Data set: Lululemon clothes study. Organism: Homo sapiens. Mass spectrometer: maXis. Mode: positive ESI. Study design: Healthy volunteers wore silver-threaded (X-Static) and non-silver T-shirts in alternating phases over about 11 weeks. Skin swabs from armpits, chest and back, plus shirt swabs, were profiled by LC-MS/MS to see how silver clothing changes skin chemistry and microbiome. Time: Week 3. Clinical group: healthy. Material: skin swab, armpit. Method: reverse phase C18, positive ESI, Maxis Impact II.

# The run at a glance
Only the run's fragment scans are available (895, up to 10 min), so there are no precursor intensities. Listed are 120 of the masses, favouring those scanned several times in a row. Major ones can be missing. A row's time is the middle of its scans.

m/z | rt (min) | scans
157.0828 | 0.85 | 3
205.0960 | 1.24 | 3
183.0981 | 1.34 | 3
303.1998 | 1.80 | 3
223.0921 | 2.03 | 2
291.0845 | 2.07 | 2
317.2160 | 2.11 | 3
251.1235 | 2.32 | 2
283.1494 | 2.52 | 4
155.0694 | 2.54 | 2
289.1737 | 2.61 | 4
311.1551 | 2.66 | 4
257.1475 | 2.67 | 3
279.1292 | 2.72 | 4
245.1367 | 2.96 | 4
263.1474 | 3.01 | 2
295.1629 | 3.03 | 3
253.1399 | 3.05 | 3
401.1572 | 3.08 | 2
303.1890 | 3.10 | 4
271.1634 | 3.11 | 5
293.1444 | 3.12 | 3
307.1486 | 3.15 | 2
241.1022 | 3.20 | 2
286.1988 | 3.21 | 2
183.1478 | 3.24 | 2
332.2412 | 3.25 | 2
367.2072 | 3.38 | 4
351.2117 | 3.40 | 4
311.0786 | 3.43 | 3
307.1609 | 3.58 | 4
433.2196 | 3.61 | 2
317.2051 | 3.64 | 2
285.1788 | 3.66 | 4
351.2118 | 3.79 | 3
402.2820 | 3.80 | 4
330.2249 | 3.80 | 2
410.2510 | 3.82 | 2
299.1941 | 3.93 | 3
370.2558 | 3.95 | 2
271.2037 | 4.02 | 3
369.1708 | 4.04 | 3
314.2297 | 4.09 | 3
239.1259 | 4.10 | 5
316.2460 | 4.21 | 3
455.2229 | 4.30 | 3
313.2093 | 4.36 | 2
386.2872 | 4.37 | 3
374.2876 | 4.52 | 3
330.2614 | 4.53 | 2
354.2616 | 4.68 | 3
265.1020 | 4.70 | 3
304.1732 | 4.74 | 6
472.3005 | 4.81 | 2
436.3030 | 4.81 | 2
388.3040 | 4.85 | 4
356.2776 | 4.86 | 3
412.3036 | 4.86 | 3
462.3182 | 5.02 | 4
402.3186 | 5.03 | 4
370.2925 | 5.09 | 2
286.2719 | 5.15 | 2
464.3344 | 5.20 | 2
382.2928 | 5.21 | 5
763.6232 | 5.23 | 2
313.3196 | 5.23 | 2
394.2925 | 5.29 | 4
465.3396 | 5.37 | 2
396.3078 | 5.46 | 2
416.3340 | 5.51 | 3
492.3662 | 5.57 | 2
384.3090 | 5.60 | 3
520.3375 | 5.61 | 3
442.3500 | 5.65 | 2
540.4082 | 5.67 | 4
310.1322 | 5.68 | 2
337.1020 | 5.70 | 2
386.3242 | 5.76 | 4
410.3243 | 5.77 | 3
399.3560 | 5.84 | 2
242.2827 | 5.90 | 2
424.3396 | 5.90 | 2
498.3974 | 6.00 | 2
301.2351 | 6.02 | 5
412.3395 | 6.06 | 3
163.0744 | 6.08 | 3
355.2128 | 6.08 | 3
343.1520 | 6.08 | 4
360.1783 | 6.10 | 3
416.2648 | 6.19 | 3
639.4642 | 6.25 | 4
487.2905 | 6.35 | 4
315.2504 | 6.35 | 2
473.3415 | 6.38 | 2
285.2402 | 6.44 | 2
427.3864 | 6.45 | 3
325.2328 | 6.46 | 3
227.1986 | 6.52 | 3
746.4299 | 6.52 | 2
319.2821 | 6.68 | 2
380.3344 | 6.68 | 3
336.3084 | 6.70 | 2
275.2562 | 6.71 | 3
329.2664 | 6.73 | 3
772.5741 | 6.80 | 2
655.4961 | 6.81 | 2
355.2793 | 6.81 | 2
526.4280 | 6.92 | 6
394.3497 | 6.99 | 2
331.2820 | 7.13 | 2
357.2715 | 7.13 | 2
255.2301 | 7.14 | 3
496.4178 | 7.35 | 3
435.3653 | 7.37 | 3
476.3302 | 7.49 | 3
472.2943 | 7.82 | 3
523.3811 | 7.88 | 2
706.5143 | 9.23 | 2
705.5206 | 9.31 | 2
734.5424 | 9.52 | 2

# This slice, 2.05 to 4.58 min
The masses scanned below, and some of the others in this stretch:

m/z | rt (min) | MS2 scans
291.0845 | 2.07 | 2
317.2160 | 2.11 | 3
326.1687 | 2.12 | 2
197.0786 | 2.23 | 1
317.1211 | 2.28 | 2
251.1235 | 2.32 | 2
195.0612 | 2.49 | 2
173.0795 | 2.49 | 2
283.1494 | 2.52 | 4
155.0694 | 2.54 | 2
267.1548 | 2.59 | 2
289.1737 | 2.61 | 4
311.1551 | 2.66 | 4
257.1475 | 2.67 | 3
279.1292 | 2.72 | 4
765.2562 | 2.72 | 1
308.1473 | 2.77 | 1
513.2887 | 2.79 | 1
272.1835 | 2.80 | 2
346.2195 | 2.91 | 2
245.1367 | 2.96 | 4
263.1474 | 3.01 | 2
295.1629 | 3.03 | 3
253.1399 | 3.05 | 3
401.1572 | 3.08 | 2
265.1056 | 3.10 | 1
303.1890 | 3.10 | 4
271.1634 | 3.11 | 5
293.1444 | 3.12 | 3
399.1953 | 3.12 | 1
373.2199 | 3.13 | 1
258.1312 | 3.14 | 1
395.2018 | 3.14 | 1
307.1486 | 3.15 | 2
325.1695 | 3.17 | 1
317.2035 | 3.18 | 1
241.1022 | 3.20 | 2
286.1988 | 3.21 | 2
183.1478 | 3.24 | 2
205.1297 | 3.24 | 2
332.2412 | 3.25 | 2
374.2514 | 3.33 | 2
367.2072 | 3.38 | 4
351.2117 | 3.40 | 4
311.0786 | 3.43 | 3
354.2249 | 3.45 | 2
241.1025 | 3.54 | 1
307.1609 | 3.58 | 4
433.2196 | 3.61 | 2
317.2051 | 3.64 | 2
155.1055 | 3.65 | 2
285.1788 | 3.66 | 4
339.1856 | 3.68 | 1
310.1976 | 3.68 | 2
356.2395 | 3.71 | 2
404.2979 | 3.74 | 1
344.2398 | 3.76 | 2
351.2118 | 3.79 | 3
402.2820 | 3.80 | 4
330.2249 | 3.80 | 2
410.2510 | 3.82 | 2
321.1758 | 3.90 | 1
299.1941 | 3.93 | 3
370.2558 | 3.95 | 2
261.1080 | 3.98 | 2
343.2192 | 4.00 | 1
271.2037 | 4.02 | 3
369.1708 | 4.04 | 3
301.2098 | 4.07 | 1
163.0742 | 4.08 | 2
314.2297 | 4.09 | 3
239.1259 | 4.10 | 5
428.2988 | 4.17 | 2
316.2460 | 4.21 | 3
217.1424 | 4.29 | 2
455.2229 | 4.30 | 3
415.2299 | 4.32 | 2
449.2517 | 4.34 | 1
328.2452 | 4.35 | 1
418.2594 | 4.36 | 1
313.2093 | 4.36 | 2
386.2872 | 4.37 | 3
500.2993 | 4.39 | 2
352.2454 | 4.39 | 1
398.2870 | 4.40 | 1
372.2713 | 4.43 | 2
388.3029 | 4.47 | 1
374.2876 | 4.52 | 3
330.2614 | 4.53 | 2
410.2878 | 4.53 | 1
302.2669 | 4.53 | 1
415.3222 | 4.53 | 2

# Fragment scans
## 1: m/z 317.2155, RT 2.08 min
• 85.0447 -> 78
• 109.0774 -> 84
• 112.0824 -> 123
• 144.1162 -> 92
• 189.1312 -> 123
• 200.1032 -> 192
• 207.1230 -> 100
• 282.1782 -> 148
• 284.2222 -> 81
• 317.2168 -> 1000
Losses from the precursor: H2O + NH3 to 282.1782. Fragments with one fitting formula: 109.0774 C6H9N2+. No formula scored well. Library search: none.

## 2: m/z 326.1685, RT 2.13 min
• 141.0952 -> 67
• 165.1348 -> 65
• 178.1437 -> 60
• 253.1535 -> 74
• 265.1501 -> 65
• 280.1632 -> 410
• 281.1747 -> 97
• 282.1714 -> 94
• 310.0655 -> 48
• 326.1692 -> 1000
C15H24N3O5+; most likely C15H23N3O5 as [M+H]+. No structure assigned. (p = 0.76). Likely class: Carboxylic acids and derivatives. A better scan would help confirm this.
Assigned peaks:
178.1437 = C8H20NO3+
253.1535 = C13H21N2O3+
280.1632 = C14H22N3O3+
326.1692 = C15H24N3O5+ precursor
Ranked candidates for C15H23N3O5 [M+H]+:
O=C(O)CCCCCCCC(=O)NC(Cc1cnc[nH]1)C(=O)O (in silico): 0.14
none of these: 0.86

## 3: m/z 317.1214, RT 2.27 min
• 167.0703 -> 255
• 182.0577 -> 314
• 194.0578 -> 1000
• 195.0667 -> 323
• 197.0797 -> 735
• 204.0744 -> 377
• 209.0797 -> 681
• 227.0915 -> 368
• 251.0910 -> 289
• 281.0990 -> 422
Tentative composition C14H21O8+. A better scan would help confirm this. (p = 0.80).
Assigned peaks:
167.0703 = C9H11O3+
195.0667 = C10H11O4+
197.0797 = C10H13O4+
209.0797 = C11H13O4+
227.0915 = C11H15O5+
251.0910 = C13H15O5+
281.0990 = C14H17O6+

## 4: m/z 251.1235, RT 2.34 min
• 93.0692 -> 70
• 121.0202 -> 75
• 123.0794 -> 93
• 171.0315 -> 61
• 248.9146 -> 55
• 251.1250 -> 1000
Tentative composition C12H20NaO4+. Another ion of the same compound would help confirm this.

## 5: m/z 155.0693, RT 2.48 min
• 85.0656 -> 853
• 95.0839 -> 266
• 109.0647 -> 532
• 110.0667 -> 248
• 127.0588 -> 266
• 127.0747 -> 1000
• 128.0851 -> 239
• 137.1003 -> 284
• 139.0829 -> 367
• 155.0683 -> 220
Tentative composition C8H11O3+. (p = 0.84).
Assigned peaks:
85.0656 = C5H9O+
109.0647 = C7H9O+
127.0747 = C7H11O2+
Ranked candidates for C8H10O3 [M+H]+:
1-methyl-8-oxabicyclo[3.2.1]octane-2,4-dione, CC12CCC(O1)C(=O)CC2=O: 0.12
3-ethyl-4-ethylideneoxolane-2,5-dione, CC=C1C(=O)OC(=O)C1CC: 0.04
3-acetylhex-3-ene-2,5-dione, CC(=O)C=C(C(C)=O)C(C)=O: 0.03
none of these: 0.81

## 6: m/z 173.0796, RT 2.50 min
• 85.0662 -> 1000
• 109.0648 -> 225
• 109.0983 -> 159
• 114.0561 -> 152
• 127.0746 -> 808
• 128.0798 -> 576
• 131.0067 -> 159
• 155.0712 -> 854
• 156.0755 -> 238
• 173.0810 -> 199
C8H13O4+; most likely C8H12O4 as [M+H]+. No structure assigned. A better scan would help confirm this. (p = 0.86).
Assigned peaks:
85.0662 = C5H9O+
109.0648 = C7H9O+
127.0746 = C7H11O2+
155.0712 = C8H11O3+
173.0810 = C8H13O4+ precursor

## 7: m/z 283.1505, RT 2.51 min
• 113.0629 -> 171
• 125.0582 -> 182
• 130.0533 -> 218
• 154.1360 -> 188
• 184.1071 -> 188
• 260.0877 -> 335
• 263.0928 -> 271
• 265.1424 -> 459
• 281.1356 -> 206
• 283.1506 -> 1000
Tentative composition C15H23O5+. A better scan would help confirm this.

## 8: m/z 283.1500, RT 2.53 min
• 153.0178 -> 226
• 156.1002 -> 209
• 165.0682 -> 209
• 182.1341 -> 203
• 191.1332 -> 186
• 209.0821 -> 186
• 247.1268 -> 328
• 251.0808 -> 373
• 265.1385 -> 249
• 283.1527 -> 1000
Losses from the precursor: H2O to 265.1385. No formula scored well. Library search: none.

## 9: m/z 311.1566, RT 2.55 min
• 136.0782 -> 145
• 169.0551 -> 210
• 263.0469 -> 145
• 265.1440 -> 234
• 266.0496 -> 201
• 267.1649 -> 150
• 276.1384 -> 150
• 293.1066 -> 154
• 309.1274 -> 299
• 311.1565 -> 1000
Tentative composition C13H24N2NaO5+. Another ion of the same compound would help confirm this. Much of the strong signal is not assigned to this ion.

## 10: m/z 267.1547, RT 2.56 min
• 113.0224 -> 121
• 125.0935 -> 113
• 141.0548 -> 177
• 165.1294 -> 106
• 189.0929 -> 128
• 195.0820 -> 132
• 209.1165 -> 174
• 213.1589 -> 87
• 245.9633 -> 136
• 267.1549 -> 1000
Tentative composition C13H24NaO4+. A better scan would help confirm this.

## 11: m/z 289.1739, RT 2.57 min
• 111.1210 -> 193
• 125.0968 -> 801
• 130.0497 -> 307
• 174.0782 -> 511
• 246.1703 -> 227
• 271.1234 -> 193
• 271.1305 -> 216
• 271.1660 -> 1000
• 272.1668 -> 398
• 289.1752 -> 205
Composition C13H25N2O5+; not identified further. A better scan would help confirm this. Much of the strong signal is not assigned to this ion.

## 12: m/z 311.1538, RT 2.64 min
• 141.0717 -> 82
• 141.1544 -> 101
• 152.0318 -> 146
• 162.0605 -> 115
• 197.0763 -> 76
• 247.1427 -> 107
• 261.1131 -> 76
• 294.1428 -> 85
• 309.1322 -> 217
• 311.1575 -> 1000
Composition C13H24N2NaO5+; not identified further. Another ion of the same compound would help confirm this.

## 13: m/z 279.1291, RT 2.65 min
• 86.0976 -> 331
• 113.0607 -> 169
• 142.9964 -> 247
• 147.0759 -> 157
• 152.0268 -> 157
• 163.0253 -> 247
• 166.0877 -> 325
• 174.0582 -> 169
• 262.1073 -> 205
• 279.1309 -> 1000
C12H20N2NaO4+; most likely C12H20N2O4 as [M+Na]+. No structure assigned. Another ion of the same compound would help confirm this. (p = 0.73).
Assigned peaks:
86.0976 = C5H12N+
113.0607 = C6H9O2+
147.0759 = C5H11N2O3+
166.0877 = C9H12NO2+
262.1073 = C12H17NNaO4+
279.1309 = C12H20N2NaO4+ precursor

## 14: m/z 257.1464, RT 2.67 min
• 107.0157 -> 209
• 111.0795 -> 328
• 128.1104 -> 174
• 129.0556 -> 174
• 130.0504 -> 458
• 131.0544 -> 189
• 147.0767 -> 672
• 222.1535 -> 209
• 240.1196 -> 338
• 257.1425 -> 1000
Elutes with scan 13, and together they fit one molecule, C12H20N2O4, as [M+Na]+ there and [M+H]+ here. Going by this scan only: Losses from the precursor: NH3 to 240.1196. No formula scored well. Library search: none.

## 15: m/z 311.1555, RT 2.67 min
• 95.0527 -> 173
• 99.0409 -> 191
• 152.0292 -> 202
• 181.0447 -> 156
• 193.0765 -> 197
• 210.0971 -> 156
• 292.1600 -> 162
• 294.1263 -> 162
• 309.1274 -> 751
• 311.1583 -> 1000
Composition C13H24N2NaO5+; not identified further. Another ion of the same compound would help confirm this.

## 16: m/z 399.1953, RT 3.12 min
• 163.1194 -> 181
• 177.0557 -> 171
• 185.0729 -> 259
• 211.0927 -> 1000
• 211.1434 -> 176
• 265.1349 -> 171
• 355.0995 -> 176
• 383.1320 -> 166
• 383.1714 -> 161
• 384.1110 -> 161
Tentative composition C18H32NaO8+. Another ion of the same compound would help confirm this.

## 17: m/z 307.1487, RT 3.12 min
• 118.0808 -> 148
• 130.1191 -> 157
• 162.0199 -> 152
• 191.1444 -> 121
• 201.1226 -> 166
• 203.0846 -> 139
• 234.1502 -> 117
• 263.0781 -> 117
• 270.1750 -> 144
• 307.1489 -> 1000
Tentative composition C15H24NaO5+. Another ion of the same compound would help confirm this.

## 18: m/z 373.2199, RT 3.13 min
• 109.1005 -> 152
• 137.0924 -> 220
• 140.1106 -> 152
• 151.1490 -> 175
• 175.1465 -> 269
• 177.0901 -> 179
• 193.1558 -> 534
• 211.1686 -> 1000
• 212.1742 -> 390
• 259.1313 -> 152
C19H33O7+; most likely C19H32O7 as [M+H]+. No structure assigned. (p = 0.83). Likely class: Fatty Acyls.
Assigned peaks:
109.1005 = C8H13+
151.1490 = C11H19+
175.1465 = C13H19+
177.0901 = C11H13O2+
211.1686 = C13H23O2+
259.1313 = C16H19O3+

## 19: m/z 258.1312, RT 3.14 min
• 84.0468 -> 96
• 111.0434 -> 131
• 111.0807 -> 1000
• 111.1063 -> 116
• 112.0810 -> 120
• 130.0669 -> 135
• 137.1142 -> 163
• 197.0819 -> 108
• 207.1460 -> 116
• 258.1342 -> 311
C12H20NO5+; most likely C12H19NO5 as [M+H]+. No structure assigned. A better scan would help confirm this. (p = 0.74).
Assigned peaks:
111.0434 = C6H7O2+
111.0807 = C7H11O+
130.0669 = C9H8N+
197.0819 = C10H13O4+
258.1342 = C12H20NO5+ precursor

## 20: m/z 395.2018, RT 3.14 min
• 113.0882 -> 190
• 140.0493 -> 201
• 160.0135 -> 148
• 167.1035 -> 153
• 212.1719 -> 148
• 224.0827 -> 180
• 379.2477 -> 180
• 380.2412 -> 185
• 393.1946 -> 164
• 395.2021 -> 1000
Elutes with scan 18, and the two masses fit one molecule, C19H32O7, as [M+H]+ there and [M+Na]+ here. That would make the ion C19H32NaO7+.

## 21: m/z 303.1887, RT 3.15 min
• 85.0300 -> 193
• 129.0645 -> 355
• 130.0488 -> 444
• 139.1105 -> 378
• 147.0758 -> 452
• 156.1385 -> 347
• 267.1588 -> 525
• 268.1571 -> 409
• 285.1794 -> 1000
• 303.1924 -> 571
Tentative composition C14H27N2O5+. (p = 0.58).
Assigned peaks:
85.0300 = C4H5O2+
129.0645 = C5H9N2O2+
130.0488 = C5H8NO3+
139.1105 = C9H15O+
147.0758 = C5H11N2O3+
156.1385 = C9H18NO+
268.1571 = C14H22NO4+
285.1794 = C14H25N2O4+
303.1924 = C14H27N2O5+ precursor
Ranked candidates for C14H26N2O5 [M+H]+:
CCCCCC(C)(O)CC(=O)NC(CCC(N)=O)C(=O)O: 0.10
3-hydroxynonanoyl glutamine, CCCCCCC(O)CC(=O)NC(CCC(N)=O)C(=O)O (in silico): 0.05
CC(C)CCCC(O)CC(=O)NC(CCC(N)=O)C(=O)O (in silico): 0.03
none of these: 0.82

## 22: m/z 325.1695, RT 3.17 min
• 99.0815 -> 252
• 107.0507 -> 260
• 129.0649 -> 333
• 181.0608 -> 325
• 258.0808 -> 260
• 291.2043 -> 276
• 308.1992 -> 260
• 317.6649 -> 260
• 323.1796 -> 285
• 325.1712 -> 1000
Tentative composition C14H26N2NaO5+. Another ion of the same compound would help confirm this.

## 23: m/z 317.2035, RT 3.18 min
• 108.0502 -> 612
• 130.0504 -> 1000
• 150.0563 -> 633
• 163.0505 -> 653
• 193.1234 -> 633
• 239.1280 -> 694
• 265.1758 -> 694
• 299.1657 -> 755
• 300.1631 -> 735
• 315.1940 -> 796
Tentative composition C15H29N2O5+. A better scan would help confirm this. (p = 0.67).
Assigned peaks:
130.0504 = C5H8NO3+
150.0563 = C8H8NO2+
163.0505 = C8H7N2O2+
193.1234 = C12H17O2+
239.1280 = C13H19O4+
265.1758 = C11H25N2O5+

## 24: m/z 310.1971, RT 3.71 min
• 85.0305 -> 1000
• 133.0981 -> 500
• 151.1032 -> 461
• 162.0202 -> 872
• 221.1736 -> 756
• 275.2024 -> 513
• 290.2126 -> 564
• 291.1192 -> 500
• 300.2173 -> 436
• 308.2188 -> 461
Tentative composition C17H28NO4+. A better scan would help confirm this. Much of the strong signal is not assigned to this ion.

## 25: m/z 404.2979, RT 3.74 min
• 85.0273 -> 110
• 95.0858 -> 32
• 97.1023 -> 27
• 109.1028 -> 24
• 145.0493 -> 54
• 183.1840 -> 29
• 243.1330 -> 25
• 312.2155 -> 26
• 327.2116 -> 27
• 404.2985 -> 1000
Fragments with one fitting formula: 109.1028 C8H13+, 97.1023 C7H13+. No formula scored well. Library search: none.

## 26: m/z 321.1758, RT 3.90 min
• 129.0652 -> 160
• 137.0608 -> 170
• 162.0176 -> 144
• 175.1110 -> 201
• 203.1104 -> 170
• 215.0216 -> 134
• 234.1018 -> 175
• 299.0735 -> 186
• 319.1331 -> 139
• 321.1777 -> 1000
Tentative composition C15H26N2NaO4+. Another ion of the same compound would help confirm this.

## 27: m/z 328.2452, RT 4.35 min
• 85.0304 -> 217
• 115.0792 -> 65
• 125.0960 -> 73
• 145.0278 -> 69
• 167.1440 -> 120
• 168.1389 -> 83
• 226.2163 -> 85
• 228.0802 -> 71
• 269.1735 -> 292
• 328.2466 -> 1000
Composition C18H34NO4+; not identified further. A better scan would help confirm this.

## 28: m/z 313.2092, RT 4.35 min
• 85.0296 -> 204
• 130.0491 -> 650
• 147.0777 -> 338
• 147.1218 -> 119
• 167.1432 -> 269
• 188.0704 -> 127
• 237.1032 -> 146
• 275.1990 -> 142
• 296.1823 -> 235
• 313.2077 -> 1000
Losses from the precursor: NH3 to 296.1823. Fragments with one fitting formula: 85.0296 C4H5O2+. No formula scored well. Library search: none.

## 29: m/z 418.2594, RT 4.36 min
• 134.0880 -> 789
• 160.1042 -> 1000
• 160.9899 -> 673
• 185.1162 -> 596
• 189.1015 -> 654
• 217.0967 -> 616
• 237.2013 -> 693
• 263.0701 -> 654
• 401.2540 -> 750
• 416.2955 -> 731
Composition C21H40NO5S+; not identified further. A better scan would help confirm this. Much of the strong signal is not assigned to this ion.

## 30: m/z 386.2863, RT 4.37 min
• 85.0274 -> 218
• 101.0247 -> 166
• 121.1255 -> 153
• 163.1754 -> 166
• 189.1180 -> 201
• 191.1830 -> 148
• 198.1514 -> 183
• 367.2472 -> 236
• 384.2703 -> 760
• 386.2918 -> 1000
No formula scored well. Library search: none.

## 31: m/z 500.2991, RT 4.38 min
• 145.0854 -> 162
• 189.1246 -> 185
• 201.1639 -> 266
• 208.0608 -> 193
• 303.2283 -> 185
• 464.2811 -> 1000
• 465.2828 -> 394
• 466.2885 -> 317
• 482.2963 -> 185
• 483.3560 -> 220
Tentative composition C26H46NO6S+. (p = 0.56). Likely class: Steroids and steroid derivatives.
Assigned peaks:
145.0854 = C7H13O3+
201.1639 = C15H21+
208.0608 = C10H10NO4+
464.2811 = C26H42NO4S+
482.2963 = C26H44NO5S+
Ranked candidates for C26H45NO6S [M+H]+:
Taurodeoxycholic acid, CC(CCC(=O)NCCS(=O)(=O)O)C1CCC2C3CCC4CC(O)CCC4(C)C3CC(O)C12C: 0.11
none of these: 0.89

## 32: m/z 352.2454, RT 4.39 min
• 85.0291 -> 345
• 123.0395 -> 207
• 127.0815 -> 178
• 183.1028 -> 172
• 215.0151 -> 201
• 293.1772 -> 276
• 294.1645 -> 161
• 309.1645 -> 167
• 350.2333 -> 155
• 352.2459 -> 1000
Tentative composition C20H34NO4+. A better scan would help confirm this.

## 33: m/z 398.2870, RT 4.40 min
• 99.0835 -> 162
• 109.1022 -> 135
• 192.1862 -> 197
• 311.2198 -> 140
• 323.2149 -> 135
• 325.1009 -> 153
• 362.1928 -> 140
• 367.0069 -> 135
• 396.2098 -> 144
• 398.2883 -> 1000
Fragments with one fitting formula: 109.1022 C8H13+. No formula scored well. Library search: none.

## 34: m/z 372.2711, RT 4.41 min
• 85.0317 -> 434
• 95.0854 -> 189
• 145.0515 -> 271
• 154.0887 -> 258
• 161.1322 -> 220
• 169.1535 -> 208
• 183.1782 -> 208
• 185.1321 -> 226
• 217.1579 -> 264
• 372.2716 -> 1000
No formula scored well. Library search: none.

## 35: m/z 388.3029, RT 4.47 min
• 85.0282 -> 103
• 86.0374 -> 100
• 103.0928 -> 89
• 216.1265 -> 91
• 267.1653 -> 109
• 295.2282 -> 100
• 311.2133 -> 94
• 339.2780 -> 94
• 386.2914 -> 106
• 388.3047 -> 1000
Tentative composition C21H42NO5+. A better scan would help confirm this.

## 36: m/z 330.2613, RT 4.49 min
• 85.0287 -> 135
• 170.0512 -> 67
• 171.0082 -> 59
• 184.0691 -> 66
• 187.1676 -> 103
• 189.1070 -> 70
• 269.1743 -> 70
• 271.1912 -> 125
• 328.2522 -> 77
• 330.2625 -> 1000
Tentative composition C18H36NO4+. A better scan would help confirm this.

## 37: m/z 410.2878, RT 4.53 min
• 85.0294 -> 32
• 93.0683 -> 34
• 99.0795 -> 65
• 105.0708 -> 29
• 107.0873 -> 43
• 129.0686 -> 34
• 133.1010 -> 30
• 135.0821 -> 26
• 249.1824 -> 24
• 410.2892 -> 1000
C21H41NNaO5+; most likely C21H41NO5 as [M+Na]+. No structure assigned. Another ion of the same compound would help confirm this. (p = 0.75).
Assigned peaks:
85.0294 = C4H5O2+
99.0795 = C6H11O+
105.0708 = C8H9+
107.0873 = C8H11+
133.1010 = C10H13+
135.0821 = C9H11O+
249.1824 = C14H26NaO2+
410.2892 = C21H41NNaO5+ precursor

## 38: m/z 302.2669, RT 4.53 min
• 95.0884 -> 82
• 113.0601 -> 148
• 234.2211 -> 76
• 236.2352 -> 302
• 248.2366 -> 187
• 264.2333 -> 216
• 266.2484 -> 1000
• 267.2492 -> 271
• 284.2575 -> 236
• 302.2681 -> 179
A weak lead: SPB 17:1;O3, C17H35NO3, [M+H]+. (p = 0.63).
Assigned peaks:
113.0601 = C6H9O2+
234.2211 = C16H28N+
236.2352 = C16H30N+
248.2366 = C17H30N+
266.2484 = C17H32NO+
284.2575 = C17H34NO2+
302.2681 = C17H36NO3+ precursor

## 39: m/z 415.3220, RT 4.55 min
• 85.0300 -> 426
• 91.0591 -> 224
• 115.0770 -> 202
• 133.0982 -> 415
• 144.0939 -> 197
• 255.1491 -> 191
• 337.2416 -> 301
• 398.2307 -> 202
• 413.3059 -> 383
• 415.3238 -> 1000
Fragments with one fitting formula: 115.0770 C6H11O2+, 85.0300 C4H5O2+. No formula scored well. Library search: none.

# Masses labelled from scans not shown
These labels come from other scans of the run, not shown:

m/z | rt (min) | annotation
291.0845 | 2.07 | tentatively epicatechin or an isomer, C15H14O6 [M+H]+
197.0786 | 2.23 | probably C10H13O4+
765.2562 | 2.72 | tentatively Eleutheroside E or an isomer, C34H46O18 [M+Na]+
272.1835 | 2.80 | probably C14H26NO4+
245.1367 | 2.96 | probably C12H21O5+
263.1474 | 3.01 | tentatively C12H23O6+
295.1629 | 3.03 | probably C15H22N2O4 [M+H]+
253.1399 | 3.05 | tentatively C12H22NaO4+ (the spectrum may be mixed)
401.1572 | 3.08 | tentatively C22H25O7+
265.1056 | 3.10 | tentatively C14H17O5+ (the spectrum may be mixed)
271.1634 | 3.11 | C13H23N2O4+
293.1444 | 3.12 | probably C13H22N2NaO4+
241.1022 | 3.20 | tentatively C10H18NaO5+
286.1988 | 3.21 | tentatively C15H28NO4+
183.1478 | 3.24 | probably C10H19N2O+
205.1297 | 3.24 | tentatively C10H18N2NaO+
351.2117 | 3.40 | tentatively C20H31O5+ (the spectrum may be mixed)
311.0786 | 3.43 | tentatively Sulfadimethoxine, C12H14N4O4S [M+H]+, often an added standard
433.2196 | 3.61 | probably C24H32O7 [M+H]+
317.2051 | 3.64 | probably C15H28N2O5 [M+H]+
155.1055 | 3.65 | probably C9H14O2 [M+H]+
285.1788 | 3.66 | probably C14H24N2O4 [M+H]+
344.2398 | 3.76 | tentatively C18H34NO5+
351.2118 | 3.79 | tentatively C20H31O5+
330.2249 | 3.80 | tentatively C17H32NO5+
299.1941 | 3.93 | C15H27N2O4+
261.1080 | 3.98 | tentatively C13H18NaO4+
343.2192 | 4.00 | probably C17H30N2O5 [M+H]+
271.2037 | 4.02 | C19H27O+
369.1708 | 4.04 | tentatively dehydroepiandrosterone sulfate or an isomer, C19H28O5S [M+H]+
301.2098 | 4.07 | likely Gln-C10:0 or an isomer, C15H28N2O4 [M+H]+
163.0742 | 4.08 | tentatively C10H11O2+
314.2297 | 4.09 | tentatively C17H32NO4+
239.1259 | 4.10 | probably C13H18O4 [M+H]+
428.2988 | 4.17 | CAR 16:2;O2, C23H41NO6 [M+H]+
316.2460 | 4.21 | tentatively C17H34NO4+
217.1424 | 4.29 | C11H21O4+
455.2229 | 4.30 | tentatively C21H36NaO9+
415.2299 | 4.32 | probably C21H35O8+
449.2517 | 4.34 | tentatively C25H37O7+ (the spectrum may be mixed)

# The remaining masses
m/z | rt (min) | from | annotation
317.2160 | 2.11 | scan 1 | not assigned
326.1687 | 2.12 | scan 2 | probably C15H23N3O5 [M+H]+
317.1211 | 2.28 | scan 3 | tentatively C14H21O8+
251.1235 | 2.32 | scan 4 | tentatively C12H20NaO4+
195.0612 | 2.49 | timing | probably [M+Na]+ of the molecule that gives 173.0795 (C8H12O4)
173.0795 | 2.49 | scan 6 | probably C8H12O4 [M+H]+
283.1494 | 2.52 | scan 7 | tentatively C15H23O5+
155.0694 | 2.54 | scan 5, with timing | probably [M+H-H2O]+ of the molecule that gives 173.0795 (C8H12O4)
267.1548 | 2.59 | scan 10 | tentatively C13H24NaO4+
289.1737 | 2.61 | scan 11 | probably C13H25N2O5+ (the spectrum may be mixed)
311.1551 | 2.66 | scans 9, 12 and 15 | tentatively C13H24N2NaO5+ (the spectrum may be mixed)
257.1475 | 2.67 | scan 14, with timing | probably [M+H]+ of the molecule that gives 279.1292 (C12H20N2O4)
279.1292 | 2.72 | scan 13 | probably C12H20N2O4 [M+Na]+
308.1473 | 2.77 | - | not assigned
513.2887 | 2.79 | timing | probably [2M+H]+ of the molecule that gives 279.1292 (C12H20N2O4)
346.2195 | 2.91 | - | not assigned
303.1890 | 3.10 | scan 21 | tentatively C14H27N2O5+
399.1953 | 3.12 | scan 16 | tentatively C18H32NaO8+
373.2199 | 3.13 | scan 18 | probably C19H32O7 [M+H]+
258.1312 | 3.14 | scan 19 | probably C12H19NO5 [M+H]+
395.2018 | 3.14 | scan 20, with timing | probably [M+Na]+ of the molecule that gives 373.2199 (C19H32O7)
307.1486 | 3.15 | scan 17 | tentatively C15H24NaO5+
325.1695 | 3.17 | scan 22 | tentatively C14H26N2NaO5+
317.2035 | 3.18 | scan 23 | tentatively C15H29N2O5+
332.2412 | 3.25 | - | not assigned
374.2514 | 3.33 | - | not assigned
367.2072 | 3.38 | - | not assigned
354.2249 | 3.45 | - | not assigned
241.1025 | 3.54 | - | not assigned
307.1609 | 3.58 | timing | probably [M+Na]+ of the molecule that gives 285.1788 (C14H24N2O4)
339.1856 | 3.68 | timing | probably [M+Na]+ of the molecule that gives 317.2051 (C15H28N2O5)
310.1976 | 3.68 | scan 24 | tentatively C17H28NO4+ (the spectrum may be mixed)
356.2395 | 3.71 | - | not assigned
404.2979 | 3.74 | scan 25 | not assigned
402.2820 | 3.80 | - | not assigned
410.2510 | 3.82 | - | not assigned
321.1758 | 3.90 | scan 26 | tentatively C15H26N2NaO4+
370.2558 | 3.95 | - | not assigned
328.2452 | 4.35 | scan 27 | probably C18H34NO4+
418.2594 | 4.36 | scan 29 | probably C21H40NO5S+ (the spectrum may be mixed)
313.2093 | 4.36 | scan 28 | not assigned
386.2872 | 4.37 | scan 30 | not assigned
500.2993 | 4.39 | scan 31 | tentatively C26H46NO6S+
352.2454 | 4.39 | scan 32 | tentatively C20H34NO4+
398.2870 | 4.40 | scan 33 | not assigned
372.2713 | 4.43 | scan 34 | not assigned
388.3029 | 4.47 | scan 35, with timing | probably [M+H]+ of the molecule that gives 410.2878 (C21H41NO5)
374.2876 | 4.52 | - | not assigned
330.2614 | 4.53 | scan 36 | tentatively C18H36NO4+
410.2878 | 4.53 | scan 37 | probably C21H41NO5 [M+Na]+
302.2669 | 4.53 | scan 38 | tentatively SPB 17:1;O3, C17H35NO3 [M+H]+
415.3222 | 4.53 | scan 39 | not assigned

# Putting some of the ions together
- At 2.49 min, 3 masses probably come from one molecule, C8H12O4: 173.0795 [M+H]+, 195.0612 [M+Na]+ and 155.0694 [M+H-H2O]+.
- At 2.72 min, 3 masses probably come from one molecule, C12H20N2O4: 279.1292 [M+Na]+, 257.1475 [M+H]+ and 513.2887 [2M+H]+.
- At 3.13 min, 2 masses probably come from one molecule, C19H32O7: 373.2199 [M+H]+ and 395.2018 [M+Na]+.
- At 3.64 min, 2 masses probably come from one molecule, C15H28N2O5: 317.2051 [M+H]+ and 339.1856 [M+Na]+.
- At 3.66 min, 2 masses probably come from one molecule, C14H24N2O4: 285.1788 [M+H]+ and 307.1609 [M+Na]+.
- At 4.53 min, 2 masses probably come from one molecule, C21H41NO5: 410.2878 [M+Na]+ and 388.3029 [M+H]+.